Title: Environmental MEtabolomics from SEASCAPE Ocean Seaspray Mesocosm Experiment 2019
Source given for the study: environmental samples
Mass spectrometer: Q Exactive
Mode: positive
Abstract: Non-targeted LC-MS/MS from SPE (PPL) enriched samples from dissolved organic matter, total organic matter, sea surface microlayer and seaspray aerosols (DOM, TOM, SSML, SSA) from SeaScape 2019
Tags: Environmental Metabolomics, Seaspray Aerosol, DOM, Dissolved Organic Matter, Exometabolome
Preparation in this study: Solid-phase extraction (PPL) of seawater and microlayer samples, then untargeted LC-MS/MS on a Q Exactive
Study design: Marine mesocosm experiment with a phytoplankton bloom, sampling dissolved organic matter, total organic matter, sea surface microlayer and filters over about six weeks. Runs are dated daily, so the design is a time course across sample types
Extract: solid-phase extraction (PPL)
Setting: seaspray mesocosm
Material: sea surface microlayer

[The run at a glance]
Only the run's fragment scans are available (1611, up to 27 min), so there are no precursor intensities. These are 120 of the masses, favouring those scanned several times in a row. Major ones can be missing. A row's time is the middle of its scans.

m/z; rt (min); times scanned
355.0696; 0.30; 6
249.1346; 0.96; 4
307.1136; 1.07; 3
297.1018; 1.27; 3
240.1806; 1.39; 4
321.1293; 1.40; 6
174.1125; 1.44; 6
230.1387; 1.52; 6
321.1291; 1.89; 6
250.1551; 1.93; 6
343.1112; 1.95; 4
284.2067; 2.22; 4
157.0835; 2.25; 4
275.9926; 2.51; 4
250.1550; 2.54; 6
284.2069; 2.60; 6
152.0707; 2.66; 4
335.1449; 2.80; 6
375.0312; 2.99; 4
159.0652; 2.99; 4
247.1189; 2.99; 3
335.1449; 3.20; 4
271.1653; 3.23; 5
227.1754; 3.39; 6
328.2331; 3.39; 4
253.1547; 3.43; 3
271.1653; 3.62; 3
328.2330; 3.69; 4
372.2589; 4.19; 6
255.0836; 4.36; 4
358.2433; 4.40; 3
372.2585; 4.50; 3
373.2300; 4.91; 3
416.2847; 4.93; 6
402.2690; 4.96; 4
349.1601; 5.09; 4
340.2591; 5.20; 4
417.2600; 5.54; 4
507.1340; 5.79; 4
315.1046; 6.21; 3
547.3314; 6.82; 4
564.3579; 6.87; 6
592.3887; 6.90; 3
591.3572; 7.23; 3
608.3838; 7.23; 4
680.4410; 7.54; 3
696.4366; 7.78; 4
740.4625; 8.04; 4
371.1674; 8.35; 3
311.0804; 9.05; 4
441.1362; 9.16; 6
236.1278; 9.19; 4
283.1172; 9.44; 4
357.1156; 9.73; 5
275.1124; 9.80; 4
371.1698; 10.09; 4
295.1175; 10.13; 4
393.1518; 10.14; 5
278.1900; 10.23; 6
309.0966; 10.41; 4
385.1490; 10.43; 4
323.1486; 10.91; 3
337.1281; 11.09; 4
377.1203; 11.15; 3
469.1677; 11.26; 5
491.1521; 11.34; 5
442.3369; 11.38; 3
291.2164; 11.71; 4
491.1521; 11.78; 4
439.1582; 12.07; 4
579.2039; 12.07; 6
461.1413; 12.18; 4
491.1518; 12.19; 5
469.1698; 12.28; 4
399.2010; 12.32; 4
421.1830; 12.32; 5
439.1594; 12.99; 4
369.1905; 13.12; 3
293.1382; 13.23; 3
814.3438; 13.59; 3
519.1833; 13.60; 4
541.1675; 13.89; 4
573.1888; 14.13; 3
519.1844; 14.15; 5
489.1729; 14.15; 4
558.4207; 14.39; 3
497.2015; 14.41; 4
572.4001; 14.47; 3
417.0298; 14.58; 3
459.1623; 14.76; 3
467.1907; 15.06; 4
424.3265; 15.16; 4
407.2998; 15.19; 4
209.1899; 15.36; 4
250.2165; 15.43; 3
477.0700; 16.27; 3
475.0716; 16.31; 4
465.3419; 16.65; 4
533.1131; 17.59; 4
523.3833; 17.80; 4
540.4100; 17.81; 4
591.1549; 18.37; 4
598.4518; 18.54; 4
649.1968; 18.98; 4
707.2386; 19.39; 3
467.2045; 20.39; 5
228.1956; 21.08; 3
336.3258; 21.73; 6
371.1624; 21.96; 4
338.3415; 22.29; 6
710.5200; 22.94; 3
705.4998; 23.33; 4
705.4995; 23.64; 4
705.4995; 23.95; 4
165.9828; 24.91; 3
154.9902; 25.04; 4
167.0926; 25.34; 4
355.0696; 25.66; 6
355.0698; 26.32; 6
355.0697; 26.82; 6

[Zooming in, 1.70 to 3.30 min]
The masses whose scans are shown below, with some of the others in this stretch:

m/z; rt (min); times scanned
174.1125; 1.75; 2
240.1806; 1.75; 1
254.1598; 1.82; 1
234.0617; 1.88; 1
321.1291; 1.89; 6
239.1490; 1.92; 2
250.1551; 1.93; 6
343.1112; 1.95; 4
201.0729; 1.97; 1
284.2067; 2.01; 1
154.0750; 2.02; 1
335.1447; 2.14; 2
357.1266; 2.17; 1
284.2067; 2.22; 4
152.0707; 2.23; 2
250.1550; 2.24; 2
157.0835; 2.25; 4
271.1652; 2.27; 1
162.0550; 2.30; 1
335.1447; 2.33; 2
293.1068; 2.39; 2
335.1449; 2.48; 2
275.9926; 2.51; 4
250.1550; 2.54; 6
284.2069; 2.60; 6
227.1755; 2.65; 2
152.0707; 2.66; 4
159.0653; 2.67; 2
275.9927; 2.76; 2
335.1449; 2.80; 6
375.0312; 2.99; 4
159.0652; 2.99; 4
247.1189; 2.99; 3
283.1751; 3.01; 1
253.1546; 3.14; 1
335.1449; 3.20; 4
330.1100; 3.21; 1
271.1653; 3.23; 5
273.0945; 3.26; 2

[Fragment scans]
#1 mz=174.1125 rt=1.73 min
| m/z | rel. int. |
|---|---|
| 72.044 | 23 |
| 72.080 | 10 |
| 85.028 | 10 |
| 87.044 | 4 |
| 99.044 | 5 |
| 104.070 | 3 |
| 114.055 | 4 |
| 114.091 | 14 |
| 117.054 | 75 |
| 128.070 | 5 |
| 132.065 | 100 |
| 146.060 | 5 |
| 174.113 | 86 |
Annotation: Ion C8H16NO3+, likely [M+H]+ of C8H15NO3; structure open.
Candidates for C8H15NO3 [M+H]+, with the chance of each: methyl 2-propan-2-yl-1,2-oxazolidine-5-carboxylate, COC(=O)C1CCN(C(C)C)O1, p=0.17; something else, p=0.83
Peak formulas, by exact mass: 174.113 C8H16NO3+ precursor; 132.065 C5H10NO3+; 128.070 C6H10NO2+; 117.054 C5H9O3+; 114.091 C6H12NO+; 99.044 C5H7O2+; 87.044 C4H7O2+; 85.028 C4H5O2+; 72.080 C4H10N+; 72.044 C3H6NO+

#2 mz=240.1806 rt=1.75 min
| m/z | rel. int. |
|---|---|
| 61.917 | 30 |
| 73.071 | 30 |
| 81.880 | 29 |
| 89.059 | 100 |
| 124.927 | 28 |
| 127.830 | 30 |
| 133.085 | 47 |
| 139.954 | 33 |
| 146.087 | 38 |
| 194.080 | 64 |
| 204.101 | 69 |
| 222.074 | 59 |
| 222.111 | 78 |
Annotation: Ion formula C10H26NO5+; adduct and structure open. This scan alone may not settle the call.

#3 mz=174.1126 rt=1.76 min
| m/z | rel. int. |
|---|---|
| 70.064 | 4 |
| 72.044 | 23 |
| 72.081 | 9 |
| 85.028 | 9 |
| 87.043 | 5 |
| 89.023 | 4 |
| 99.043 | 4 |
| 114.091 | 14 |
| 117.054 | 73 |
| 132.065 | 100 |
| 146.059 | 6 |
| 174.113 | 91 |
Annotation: Ion C8H16NO3+, likely [M+H]+ of C8H15NO3; structure open.
Candidates for C8H15NO3 [M+H]+, with the chance of each: methyl 2-propan-2-yl-1,2-oxazolidine-5-carboxylate, COC(=O)C1CCN(C(C)C)O1, p=0.17; something else, p=0.83
Peak formulas, by exact mass: 174.113 C8H16NO3+ precursor; 132.065 C5H10NO3+; 117.054 C5H9O3+; 114.091 C6H12NO+; 87.043 C4H7O2+; 85.028 C4H5O2+; 72.081 C4H10N+; 72.044 C3H6NO+

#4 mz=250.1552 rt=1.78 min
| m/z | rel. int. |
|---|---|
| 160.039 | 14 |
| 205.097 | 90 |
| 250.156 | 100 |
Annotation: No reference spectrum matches. Tentative formulas, best first: C13H20N3O2+, score 0.38. Mass differences fit C2H7N to 205.097.

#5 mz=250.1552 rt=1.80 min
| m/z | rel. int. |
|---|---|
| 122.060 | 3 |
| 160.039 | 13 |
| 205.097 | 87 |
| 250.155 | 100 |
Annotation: Tentative composition C13H20N3O2+.
Peak formulas, by exact mass: 250.155 C13H20N3O2+ precursor; 205.097 C11H13N2O2+

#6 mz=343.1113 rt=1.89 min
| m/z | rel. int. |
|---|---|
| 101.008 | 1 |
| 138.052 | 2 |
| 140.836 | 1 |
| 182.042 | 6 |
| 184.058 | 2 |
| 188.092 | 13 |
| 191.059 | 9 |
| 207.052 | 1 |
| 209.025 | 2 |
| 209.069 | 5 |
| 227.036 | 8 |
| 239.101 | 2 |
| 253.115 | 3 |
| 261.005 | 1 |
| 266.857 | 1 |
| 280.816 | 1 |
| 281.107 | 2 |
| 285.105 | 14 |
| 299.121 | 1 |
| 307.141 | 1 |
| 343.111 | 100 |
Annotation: Ion C12H20N2NaO8+, likely [M+Na]+ of C12H20N2O8; structure open. Likely class: Carboxylic acids and derivatives.
Candidates for C12H20N2O8 [M+Na]+, with the chance of each: COC(=O)CN(CCN(CC(=O)O)CC(=O)O)CC(=O)OC, p=0.21; O=C(O)CN(CCCCN(CC(=O)O)CC(=O)O)CC(=O)O, p=0.07; CC(=O)OCCN(CCN(CC(=O)O)CC(=O)O)CC(=O)O, p=0.04; something else, p=0.68
Peak formulas, by exact mass: 343.111 C12H20N2NaO8+ precursor; 299.121 C11H20N2NaO6+; 285.105 C10H18N2NaO6+; 253.115 C10H18N2NaO4+; 239.101 C9H16N2NaO4+; 188.092 C8H14NO4+; 184.058 C6H11NNaO4+; 182.042 C6H9NNaO4+; 138.052 C5H9NNaO2+

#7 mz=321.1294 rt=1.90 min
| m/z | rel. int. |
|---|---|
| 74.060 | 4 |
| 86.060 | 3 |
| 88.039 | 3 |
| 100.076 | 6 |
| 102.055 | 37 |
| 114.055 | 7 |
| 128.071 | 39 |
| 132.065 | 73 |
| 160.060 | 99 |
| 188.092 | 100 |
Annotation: Appears at about the same time as scan 6, and the two masses fit one molecule, C12H20N2O8, as [M+Na]+ there and [M+H]+ here. The ion is then C12H21N2O8+.
Peak formulas, by exact mass: 188.092 C8H14NO4+; 160.060 C6H10NO4+; 132.065 C5H10NO3+; 128.071 C6H10NO2+; 114.055 C5H8NO2+; 102.055 C4H8NO2+; 100.076 C5H10NO+

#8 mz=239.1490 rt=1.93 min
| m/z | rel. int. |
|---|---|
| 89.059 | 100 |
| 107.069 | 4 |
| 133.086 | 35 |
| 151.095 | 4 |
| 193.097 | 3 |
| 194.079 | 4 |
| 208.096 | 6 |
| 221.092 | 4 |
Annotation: Likely pentaethylene glycol, OCCOCCOCCOCCOCCO (C10H22O6, [M+H]+). Likely class: Organooxygen compounds. This scan alone may not settle the call.
Candidates for C10H22O6 [M+H]+, with the chance of each: pentaethylene glycol, OCCOCCOCCOCCOCCO, p=0.71; something else, p=0.29
Peak formulas, by exact mass: 151.095 C6H15O4+; 133.086 C6H13O3+; 89.059 C4H9O2+

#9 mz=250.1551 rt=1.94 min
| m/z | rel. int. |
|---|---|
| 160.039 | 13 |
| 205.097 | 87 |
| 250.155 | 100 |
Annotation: Tentative composition C13H20N3O2+.
Peak formulas, by exact mass: 250.155 C13H20N3O2+ precursor; 205.097 C11H13N2O2+

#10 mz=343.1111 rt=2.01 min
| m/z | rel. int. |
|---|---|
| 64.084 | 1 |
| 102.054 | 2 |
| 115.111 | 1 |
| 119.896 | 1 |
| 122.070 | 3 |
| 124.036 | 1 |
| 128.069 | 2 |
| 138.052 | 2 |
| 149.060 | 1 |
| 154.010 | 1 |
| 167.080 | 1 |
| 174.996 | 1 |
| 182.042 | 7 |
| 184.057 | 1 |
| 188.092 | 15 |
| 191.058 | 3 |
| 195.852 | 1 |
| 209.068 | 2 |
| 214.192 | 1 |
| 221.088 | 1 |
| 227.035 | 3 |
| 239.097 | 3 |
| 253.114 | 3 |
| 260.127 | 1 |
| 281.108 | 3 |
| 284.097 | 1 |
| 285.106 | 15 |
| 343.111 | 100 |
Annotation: Ion C12H20N2NaO8+, likely [M+Na]+ of C12H20N2O8; structure open. Likely class: Carboxylic acids and derivatives.
Candidates for C12H20N2O8 [M+Na]+, with the chance of each: COC(=O)CN(CCN(CC(=O)O)CC(=O)O)CC(=O)OC, p=0.21; O=C(O)CN(CCCCN(CC(=O)O)CC(=O)O)CC(=O)O, p=0.07; CC(=O)OCCN(CCN(CC(=O)O)CC(=O)O)CC(=O)O, p=0.04; something else, p=0.68
Peak formulas, by exact mass: 343.111 C12H20N2NaO8+ precursor; 285.106 C10H18N2NaO6+; 253.114 C10H18N2NaO4+; 188.092 C8H14NO4+; 184.057 C6H11NNaO4+; 182.042 C6H9NNaO4+; 174.996 C2H4N2NaO6+; 154.010 C4H5NNaO4+; 149.060 C9H9O2+; 138.052 C5H9NNaO2+; 128.069 C6H10NO2+; 124.036 C4H7NNaO2+; 115.111 C7H15O+; 102.054 C4H8NO2+

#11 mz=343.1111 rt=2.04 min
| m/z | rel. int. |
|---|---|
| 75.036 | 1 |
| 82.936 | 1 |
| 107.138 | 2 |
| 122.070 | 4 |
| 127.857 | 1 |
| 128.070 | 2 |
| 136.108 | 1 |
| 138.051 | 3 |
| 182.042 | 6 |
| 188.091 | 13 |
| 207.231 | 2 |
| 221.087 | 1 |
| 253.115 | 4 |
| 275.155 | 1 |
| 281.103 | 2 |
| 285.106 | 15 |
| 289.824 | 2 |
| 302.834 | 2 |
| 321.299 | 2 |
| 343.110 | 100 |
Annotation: Ion C12H20N2NaO8+, likely [M+Na]+ of C12H20N2O8; structure open.
Candidates for C12H20N2O8 [M+Na]+, with the chance of each: O=C(O)CN(CCCCN(CC(=O)O)CC(=O)O)CC(=O)O, p=0.37; O=C(O)CCN(CCC(=O)O)CCN(CC(=O)O)CC(=O)O, p=0.11; CC(=O)OCCN(CCN(CC(=O)O)CC(=O)O)CC(=O)O, p=0.10; CC(CCN(CC(=O)O)CC(=O)O)N(CC(=O)O)CC(=O)O, p=0.04; COC(=O)CN(CCN(CC(=O)O)CC(=O)O)CC(=O)OC, p=0.03; something else, p=0.35
Peak formulas, by exact mass: 343.110 C12H20N2NaO8+ precursor; 285.106 C10H18N2NaO6+; 253.115 C10H18N2NaO4+; 188.091 C8H14NO4+; 182.042 C6H9NNaO4+; 138.051 C5H9NNaO2+; 128.070 C6H10NO2+

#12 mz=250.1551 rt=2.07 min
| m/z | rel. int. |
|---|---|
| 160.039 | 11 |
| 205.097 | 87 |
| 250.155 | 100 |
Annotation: Tentative composition C13H20N3O2+.
Peak formulas, by exact mass: 250.155 C13H20N3O2+ precursor; 205.097 C11H13N2O2+

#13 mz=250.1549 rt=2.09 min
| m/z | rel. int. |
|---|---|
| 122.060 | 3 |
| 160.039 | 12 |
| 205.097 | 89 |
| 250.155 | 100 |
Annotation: Tentative composition C13H20N3O2+.
Peak formulas, by exact mass: 250.155 C13H20N3O2+ precursor; 205.097 C11H13N2O2+

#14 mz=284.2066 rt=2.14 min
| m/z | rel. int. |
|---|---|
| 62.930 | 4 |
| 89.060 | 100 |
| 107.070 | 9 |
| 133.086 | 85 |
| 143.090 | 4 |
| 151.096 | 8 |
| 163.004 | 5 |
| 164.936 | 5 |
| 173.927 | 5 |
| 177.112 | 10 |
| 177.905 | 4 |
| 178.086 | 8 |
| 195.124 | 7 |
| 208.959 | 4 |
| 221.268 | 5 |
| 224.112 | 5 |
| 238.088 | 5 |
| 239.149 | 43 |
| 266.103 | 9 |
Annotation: Ion C12H30NO6+, likely [M+NH4]+ of C12H26O6; structure open. Likely class: Organooxygen compounds. This scan alone may not settle the call.
Candidates for C12H26O6 [M+NH4]+, with the chance of each: 3,6,9,12,15-Pentaoxaheptadecan-1-ol, CCOCCOCCOCCOCCOCCO, p=0.33; something else, p=0.67
Peak formulas, by exact mass: 239.149 C10H23O6+; 151.096 C6H15O4+; 133.086 C6H13O3+; 107.070 C4H11O3+; 89.060 C4H9O2+

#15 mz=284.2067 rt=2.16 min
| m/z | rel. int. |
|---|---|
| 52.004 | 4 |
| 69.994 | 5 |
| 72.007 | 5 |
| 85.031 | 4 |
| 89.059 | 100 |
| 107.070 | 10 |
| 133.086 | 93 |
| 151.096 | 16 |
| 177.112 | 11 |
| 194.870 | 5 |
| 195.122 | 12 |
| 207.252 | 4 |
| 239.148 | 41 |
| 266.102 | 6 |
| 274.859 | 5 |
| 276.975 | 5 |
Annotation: Tentatively 3,6,9,12,15-Pentaoxaheptadecan-1-ol, CCOCCOCCOCCOCCOCCO (C12H26O6, [M+NH4]+). Likely class: Organooxygen compounds.
Candidates for C12H26O6 [M+NH4]+, with the chance of each: 3,6,9,12,15-Pentaoxaheptadecan-1-ol, CCOCCOCCOCCOCCOCCO, p=0.53; something else, p=0.47
Peak formulas, by exact mass: 239.148 C10H23O6+; 195.122 C8H19O5+; 151.096 C6H15O4+; 133.086 C6H13O3+; 107.070 C4H11O3+; 89.059 C4H9O2+

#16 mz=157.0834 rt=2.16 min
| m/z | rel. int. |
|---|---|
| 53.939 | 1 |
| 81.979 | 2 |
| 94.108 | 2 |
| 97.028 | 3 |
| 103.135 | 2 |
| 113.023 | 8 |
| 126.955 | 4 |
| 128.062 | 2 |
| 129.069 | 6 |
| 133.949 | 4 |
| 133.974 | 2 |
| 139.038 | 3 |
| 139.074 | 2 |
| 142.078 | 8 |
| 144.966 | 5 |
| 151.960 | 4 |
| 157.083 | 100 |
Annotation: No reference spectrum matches. No formula scored well. By mass alone: 113.023 C5H5O3+, 97.028 C5H5O2+.

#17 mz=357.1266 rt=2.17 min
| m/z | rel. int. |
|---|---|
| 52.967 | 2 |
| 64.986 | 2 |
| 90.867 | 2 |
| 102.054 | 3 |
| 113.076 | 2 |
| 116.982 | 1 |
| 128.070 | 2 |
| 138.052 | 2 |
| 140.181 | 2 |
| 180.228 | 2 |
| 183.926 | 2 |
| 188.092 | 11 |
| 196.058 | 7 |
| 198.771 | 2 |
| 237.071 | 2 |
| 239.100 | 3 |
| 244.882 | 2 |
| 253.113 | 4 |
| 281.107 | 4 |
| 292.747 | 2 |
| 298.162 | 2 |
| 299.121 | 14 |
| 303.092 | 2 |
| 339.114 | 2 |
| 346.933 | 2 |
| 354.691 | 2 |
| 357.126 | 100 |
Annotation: Ion C13H22N2NaO8+, likely [M+Na]+ of C13H22N2O8; structure open. Likely class: Carboxylic acids and derivatives.
Candidates for C13H22N2O8 [M+Na]+, with the chance of each: COC(=O)CN(CCN(CC(=O)OC)CC(=O)OC)CC(=O)O, p=0.19; COC(=O)CN(CCCN(CC(=O)O)CC(=O)OC)CC(=O)O (in silico), p=0.03; something else, p=0.78
Peak formulas, by exact mass: 357.126 C13H22N2NaO8+ precursor; 299.121 C11H20N2NaO6+; 239.100 C9H16N2NaO4+; 237.071 C7H13N2O7+; 196.058 C7H11NNaO4+; 188.092 C8H14NO4+; 138.052 C5H9NNaO2+; 128.070 C6H10NO2+; 116.982 C3HO5+; 102.054 C4H8NO2+

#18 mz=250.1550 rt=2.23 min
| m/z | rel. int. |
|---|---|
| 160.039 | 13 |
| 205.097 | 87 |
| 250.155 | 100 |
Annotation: Tentative composition C13H20N3O2+.
Peak formulas, by exact mass: 250.155 C13H20N3O2+ precursor; 205.097 C11H13N2O2+

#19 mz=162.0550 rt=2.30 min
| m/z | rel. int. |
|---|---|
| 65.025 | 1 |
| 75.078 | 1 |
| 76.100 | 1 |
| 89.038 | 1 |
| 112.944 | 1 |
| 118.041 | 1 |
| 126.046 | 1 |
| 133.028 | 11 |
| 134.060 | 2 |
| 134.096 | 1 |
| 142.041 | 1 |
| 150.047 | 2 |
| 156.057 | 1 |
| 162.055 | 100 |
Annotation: Ion formula C9H8NO2+; adduct and structure open.
Candidates, with the chance of each: 2-(methylcarbamoyl)benzoic acid, CNC(=O)c1ccccc1C(=O)O as [M+H-H2O]+, p=0.07; N-Methylphthalimide, CN1C(=O)c2ccccc2C1=O as [M+H]+, p=0.05; Hippuric acid, O=C(O)CNC(=O)c1ccccc1 as [M+H-H2O]+, p=0.04; something else, p=0.84
Peak formulas, by exact mass: 162.055 C9H8NO2+ precursor; 134.060 C8H8NO+; 133.028 C8H5O2+; 118.041 C8H6O+•; 89.038 C7H5+

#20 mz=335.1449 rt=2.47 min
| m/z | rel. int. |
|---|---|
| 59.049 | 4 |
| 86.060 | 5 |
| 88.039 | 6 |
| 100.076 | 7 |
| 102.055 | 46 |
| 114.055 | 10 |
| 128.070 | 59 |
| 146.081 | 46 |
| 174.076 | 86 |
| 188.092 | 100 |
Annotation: Ion C13H23N2O8+, likely [M+H]+ of C13H22N2O8; structure open. Likely class: Carboxylic acids and derivatives.
Candidates for C13H22N2O8 [M+H]+, with the chance of each: COC(=O)CN(CCN(CC(=O)OC)CC(=O)OC)CC(=O)O, p=0.31; something else, p=0.69
Peak formulas, by exact mass: 188.092 C8H14NO4+; 174.076 C7H12NO4+; 146.081 C6H12NO3+; 128.070 C6H10NO2+; 114.055 C5H8NO2+; 102.055 C4H8NO2+; 100.076 C5H10NO+; 88.039 C3H6NO2+; 86.060 C4H8NO+

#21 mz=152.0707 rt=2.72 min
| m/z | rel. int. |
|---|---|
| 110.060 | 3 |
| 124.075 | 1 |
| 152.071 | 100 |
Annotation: Ion formula C8H10NO2+; adduct and structure open.
Candidates for C8H9NO2 [M+H]+, with the chance of each: Acetaminophen, CC(=O)Nc1ccc(O)cc1, p=0.14; something else, p=0.86
Peak formulas, by exact mass: 152.071 C8H10NO2+ precursor; 124.075 C7H10NO+; 110.060 C6H8NO+

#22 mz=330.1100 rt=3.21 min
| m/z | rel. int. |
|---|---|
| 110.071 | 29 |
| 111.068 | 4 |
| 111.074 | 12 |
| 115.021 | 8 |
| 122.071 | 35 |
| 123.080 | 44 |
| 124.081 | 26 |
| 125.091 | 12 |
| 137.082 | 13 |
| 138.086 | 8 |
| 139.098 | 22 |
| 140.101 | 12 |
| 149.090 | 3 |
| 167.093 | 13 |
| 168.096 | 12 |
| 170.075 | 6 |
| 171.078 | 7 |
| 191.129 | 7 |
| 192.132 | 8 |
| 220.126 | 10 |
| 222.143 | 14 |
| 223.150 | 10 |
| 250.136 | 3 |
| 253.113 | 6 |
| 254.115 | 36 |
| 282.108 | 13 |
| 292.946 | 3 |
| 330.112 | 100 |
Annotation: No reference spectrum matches. No formula scored well. By mass alone: 139.098 C6H11N4+, 123.080 C8H11O+, 122.071 C6H8N3+, 110.071 C5H8N3+.

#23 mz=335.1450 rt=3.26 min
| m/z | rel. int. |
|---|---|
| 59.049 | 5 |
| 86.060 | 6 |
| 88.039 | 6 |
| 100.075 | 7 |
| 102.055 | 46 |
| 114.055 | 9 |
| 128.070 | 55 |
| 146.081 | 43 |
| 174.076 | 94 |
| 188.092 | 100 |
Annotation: Ion C13H23N2O8+, likely [M+H]+ of C13H22N2O8; structure open. Likely class: Carboxylic acids and derivatives.
Candidates for C13H22N2O8 [M+H]+, with the chance of each: COC(=O)CN(CCN(CC(=O)OC)CC(=O)OC)CC(=O)O, p=0.31; something else, p=0.69
Peak formulas, by exact mass: 188.092 C8H14NO4+; 174.076 C7H12NO4+; 146.081 C6H12NO3+; 128.070 C6H10NO2+; 114.055 C5H8NO2+; 102.055 C4H8NO2+; 100.075 C5H10NO+; 88.039 C3H6NO2+; 86.060 C4H8NO+; 59.049 C3H7O+

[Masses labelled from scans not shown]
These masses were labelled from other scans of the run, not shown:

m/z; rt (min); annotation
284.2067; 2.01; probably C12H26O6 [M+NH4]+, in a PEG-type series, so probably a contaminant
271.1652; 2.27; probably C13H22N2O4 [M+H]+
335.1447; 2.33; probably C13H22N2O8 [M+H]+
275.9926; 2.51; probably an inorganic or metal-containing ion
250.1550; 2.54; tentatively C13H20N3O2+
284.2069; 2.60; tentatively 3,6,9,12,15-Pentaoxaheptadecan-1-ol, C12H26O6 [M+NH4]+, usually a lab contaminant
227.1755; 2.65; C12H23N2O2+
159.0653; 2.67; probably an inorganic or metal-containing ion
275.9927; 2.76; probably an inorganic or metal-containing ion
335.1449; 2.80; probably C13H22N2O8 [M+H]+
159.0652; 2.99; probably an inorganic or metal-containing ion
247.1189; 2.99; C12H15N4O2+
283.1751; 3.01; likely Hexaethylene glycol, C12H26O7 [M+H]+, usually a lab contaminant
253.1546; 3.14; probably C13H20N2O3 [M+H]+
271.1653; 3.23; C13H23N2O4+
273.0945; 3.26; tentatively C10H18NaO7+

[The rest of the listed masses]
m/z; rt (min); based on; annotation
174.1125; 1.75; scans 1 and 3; probably C8H15NO3 [M+H]+
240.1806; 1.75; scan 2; probably C10H26NO5+, in a PEG-type series, so probably a contaminant
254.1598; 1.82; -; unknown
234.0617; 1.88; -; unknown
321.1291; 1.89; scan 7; probably C12H20N2O8 [M+H]+
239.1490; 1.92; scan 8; likely pentaethylene glycol, C10H22O6 [M+H]+, usually a lab contaminant
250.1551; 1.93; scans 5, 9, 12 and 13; tentatively C13H20N3O2+
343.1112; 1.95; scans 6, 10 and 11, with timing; probably [M+Na]+ of the molecule that gives 321.1291 (C12H20N2O8)
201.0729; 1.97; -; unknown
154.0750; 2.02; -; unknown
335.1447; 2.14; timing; probably [M+H]+ of the molecule that gives 357.1266 (C13H22N2O8)
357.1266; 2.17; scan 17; probably C13H22N2O8 [M+Na]+
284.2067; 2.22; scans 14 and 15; tentatively 3,6,9,12,15-Pentaoxaheptadecan-1-ol, C12H26O6 [M+NH4]+, usually a lab contaminant
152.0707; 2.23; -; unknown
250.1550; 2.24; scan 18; tentatively C13H20N3O2+
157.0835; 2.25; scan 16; unknown
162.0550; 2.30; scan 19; C9H8NO2+
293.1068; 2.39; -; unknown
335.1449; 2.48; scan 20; probably C13H22N2O8 [M+H]+
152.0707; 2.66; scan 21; C8H10NO2+
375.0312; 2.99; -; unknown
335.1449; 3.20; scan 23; probably C13H22N2O8 [M+H]+
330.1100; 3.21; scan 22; unknown

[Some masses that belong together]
- At 1.89 min, 2 masses probably come from one molecule, C12H20N2O8: 321.1291 [M+H]+ and 343.1112 [M+Na]+.
- At 2.17 min, 2 masses probably come from one molecule, C13H22N2O8: 357.1266 [M+Na]+ and 335.1447 [M+H]+.